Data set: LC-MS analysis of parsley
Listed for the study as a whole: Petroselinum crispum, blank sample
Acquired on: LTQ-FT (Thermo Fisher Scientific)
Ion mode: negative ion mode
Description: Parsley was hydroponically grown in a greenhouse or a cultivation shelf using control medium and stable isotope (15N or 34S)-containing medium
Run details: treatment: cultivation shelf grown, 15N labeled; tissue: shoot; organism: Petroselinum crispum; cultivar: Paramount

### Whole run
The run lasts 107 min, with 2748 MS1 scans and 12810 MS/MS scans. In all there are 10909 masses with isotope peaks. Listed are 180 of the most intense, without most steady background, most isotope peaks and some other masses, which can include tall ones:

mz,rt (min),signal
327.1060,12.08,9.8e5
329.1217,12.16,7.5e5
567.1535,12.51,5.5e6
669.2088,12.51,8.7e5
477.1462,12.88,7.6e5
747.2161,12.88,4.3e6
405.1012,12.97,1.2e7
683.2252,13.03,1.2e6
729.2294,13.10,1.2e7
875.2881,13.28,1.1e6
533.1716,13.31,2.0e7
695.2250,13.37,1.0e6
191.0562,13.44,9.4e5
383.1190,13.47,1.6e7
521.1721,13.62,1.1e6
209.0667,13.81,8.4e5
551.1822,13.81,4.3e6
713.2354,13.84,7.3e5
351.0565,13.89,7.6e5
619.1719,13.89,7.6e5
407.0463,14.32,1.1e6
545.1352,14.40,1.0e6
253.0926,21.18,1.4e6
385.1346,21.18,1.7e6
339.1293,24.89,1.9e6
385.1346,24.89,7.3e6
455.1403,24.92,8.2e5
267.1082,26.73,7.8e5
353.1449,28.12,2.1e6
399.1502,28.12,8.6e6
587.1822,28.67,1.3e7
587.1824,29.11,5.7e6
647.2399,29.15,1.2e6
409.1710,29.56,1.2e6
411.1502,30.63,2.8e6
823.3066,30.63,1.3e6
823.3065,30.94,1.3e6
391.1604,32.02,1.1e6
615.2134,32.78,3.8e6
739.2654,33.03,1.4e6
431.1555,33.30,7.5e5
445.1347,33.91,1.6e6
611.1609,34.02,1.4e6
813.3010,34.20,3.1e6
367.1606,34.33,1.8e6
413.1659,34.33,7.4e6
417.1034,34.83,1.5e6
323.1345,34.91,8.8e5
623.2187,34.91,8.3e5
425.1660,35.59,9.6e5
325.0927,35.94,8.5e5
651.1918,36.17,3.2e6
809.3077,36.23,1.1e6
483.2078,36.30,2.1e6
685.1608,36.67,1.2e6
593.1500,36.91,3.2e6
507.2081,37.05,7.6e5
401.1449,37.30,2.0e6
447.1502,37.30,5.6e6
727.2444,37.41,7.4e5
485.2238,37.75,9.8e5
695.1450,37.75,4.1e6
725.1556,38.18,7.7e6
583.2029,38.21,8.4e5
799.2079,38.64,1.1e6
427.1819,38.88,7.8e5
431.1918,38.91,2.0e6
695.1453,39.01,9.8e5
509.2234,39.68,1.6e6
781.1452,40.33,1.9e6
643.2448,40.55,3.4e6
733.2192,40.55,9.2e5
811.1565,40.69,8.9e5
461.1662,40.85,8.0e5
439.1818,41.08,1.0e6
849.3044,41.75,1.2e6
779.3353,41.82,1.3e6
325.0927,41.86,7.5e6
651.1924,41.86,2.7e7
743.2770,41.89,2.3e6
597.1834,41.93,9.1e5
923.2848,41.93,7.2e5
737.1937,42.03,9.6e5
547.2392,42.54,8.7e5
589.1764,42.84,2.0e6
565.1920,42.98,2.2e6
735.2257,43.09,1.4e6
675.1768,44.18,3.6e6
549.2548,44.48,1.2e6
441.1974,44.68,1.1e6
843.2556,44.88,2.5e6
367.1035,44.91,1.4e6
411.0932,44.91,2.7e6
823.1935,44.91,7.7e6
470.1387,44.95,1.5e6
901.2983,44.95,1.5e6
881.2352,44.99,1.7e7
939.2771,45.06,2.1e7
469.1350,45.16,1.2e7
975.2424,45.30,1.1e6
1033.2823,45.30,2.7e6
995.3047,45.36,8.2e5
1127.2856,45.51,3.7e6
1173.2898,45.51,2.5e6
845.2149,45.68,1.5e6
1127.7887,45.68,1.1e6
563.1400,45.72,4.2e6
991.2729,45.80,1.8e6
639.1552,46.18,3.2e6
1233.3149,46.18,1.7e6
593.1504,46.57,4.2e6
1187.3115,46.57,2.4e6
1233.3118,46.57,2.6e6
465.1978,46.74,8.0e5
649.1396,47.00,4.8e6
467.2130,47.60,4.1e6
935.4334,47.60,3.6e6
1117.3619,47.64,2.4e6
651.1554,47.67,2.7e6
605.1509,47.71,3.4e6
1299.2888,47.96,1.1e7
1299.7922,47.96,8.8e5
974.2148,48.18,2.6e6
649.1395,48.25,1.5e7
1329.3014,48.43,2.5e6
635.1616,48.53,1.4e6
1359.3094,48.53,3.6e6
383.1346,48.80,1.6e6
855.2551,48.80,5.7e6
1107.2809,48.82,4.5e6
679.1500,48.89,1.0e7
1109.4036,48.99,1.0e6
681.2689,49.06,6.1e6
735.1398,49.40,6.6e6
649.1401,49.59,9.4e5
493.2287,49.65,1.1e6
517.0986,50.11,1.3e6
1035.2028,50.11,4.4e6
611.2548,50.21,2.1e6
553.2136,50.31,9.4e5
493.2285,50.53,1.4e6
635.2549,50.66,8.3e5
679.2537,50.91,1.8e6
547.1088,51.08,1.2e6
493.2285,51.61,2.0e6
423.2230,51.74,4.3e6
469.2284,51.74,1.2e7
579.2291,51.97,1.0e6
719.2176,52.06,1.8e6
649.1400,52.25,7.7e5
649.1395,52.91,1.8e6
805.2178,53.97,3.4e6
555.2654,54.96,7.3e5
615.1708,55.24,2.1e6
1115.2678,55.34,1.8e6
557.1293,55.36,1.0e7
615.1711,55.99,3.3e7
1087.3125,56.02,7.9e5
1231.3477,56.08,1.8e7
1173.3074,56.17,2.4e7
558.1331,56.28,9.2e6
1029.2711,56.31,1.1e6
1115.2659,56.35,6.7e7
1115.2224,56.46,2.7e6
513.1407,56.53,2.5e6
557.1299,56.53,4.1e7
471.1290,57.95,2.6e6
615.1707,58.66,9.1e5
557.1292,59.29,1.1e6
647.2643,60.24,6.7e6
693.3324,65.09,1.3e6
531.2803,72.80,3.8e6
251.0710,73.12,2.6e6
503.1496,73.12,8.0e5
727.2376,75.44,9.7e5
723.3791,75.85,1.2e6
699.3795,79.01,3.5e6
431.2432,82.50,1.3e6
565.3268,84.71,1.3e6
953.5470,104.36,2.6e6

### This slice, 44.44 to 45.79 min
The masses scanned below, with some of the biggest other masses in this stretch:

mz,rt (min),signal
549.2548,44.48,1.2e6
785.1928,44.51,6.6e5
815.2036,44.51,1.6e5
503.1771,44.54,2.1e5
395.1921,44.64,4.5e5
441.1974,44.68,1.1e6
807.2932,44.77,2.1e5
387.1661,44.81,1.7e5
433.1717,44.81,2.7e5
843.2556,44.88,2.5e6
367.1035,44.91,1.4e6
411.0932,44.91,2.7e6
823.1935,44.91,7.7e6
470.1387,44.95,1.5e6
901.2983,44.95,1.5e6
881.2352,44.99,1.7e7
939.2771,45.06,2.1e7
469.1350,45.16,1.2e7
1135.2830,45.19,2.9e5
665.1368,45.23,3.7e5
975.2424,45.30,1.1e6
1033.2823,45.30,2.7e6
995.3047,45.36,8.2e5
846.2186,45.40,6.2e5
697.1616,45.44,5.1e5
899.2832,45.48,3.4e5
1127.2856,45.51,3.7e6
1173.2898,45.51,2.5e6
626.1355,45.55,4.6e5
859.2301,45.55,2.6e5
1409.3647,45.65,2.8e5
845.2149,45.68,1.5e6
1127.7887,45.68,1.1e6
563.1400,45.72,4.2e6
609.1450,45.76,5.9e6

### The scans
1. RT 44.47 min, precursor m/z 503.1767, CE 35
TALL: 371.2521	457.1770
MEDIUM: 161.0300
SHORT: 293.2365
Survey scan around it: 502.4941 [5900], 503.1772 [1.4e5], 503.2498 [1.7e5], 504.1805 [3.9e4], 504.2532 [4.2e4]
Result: Best ion formula, uncertain: C22H31O13-. Much of the strong signal is not assigned to this ion. The spectrum may be mixed.

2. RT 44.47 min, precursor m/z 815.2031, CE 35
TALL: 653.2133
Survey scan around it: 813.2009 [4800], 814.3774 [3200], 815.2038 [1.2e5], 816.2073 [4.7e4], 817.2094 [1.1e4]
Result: Ion formula C38H39O20-; adduct and structure open. This scan alone may not settle the call.

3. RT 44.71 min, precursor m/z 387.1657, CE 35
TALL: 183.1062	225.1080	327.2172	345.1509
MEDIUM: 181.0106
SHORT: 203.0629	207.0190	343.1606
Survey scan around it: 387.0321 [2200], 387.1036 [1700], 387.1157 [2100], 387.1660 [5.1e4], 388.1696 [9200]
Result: Best ion formula, uncertain: C18H27O9-. Much of the strong signal is not assigned to this ion.

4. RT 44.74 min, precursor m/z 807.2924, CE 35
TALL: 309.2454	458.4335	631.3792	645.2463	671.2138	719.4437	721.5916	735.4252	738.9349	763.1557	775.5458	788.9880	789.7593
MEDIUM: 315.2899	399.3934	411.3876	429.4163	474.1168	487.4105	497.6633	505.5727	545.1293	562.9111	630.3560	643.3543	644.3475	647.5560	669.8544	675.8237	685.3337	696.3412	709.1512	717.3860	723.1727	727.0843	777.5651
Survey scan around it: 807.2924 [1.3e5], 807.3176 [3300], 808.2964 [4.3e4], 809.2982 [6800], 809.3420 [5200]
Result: Best ion formula, uncertain: C35H51O21-. Much of the strong signal is not assigned to this ion.

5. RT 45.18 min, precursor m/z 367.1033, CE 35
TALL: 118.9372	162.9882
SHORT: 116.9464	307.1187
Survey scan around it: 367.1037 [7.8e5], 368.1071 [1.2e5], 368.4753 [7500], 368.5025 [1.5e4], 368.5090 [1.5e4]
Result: Best ion formula, uncertain: C17H19O9-. This scan alone may not settle the call. Much of the strong signal is not assigned to this ion.

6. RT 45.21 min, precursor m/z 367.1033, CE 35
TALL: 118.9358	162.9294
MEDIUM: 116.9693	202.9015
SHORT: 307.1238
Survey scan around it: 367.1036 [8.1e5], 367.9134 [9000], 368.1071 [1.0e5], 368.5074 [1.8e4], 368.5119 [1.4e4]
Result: Best ion formula, uncertain: C17H19O9-. This scan alone may not settle the call. Much of the strong signal is not assigned to this ion.

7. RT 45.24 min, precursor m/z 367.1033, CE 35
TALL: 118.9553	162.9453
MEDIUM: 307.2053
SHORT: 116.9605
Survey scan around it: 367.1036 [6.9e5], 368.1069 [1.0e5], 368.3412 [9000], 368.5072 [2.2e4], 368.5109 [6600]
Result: Best ion formula, uncertain: C17H19O9-. This scan alone may not settle the call. Much of the strong signal is not assigned to this ion.

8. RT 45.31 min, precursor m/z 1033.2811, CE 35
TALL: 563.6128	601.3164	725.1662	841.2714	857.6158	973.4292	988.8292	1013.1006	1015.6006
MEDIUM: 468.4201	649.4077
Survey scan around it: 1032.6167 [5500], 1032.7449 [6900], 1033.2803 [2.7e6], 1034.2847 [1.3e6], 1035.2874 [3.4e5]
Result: Best ion formula, uncertain: C47H53O26-. Much of the strong signal is not assigned to this ion.

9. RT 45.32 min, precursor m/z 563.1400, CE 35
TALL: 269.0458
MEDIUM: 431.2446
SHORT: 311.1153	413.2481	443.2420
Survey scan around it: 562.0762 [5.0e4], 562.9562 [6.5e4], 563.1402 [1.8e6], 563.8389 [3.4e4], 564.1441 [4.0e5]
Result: Ion formula C26H27O14-; adduct and structure open. Estimated probability 0.99.
Candidates for C26H28O14 [M-H]-, with the chance of each: 13% Apiin, O=c1cc(-c2ccc(O)cc2)oc2cc(OC3OC(CO)C(O)C(O)C3OC3OCC(O)(CO)C3O)cc(O)c12; 87% none of these
Peak assignments: 269.0458 C15H9O5-

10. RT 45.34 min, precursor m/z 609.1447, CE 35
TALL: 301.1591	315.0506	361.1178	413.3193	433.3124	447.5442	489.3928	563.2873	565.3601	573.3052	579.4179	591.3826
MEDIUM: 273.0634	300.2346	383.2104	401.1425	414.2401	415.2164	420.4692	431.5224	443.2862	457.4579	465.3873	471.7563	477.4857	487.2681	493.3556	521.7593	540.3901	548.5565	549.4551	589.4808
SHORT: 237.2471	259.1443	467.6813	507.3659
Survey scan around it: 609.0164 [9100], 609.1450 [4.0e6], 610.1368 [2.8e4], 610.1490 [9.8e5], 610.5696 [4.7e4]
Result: Best ion formula, uncertain: C27H29O16-. Much of the strong signal is not assigned to this ion.

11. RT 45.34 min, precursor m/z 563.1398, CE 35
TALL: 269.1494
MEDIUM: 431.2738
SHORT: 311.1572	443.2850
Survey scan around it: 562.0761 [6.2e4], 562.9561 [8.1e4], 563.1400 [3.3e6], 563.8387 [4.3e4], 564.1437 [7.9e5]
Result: Ion formula C26H27O14-; adduct and structure open. This scan alone may not settle the call. Much of the strong signal is not assigned to this ion.

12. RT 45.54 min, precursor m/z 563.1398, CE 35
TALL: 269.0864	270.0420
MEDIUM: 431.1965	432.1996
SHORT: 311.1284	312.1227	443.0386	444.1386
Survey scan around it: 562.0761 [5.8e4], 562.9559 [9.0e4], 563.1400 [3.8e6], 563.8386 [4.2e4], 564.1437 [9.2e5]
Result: Best ion formula, uncertain: C26H27O14-. This scan alone may not settle the call.

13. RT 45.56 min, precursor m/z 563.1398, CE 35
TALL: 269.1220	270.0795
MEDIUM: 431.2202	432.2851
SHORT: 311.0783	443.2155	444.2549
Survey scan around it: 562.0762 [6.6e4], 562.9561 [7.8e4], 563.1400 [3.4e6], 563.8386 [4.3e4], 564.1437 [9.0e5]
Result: Best ion formula, uncertain: C26H27O14-. This scan alone may not settle the call.

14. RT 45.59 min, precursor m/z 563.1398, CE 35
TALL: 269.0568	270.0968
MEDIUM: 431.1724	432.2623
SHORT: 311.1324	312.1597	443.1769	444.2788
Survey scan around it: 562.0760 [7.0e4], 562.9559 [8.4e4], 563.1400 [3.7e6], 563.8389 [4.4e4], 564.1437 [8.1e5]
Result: Best ion formula, uncertain: C26H27O14-. This ion alone may not settle the call. Much of the strong signal is not assigned to this ion.

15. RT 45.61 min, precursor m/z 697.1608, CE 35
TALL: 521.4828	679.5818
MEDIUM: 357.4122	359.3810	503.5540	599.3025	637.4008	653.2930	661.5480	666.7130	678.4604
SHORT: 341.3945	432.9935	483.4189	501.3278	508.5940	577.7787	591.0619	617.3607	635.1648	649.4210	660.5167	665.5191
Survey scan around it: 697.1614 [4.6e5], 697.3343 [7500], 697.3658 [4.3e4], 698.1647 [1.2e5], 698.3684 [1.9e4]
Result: Best ion formula, uncertain: C30H33O19-. Much of the strong signal is not assigned to this ion.

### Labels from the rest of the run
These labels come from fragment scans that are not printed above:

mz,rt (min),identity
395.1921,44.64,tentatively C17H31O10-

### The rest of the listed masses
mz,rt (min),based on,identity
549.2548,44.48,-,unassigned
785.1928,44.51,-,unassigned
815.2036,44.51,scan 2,probably C38H39O20-
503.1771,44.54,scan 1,tentatively C22H31O13- (the spectrum may be mixed)
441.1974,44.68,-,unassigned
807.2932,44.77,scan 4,tentatively C35H51O21- (the spectrum may be mixed)
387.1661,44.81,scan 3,tentatively C18H27O9- (the spectrum may be mixed)
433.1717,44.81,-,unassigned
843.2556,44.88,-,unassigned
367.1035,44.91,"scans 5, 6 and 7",tentatively C17H19O9- (the spectrum may be mixed)
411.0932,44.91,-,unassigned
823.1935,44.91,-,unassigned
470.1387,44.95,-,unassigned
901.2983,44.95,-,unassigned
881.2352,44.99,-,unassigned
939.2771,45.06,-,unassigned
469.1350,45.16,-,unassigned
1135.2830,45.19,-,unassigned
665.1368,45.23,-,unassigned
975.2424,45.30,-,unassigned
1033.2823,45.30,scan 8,tentatively C47H53O26- (the spectrum may be mixed)
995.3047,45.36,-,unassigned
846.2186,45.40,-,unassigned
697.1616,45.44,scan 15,tentatively C30H33O19- (the spectrum may be mixed)
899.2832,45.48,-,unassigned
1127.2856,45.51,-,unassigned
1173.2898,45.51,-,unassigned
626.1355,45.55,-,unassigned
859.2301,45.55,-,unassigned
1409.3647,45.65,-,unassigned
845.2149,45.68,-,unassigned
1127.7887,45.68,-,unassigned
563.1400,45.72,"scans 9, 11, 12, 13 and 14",C26H27O14-
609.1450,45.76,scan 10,tentatively C27H29O16- (the spectrum may be mixed)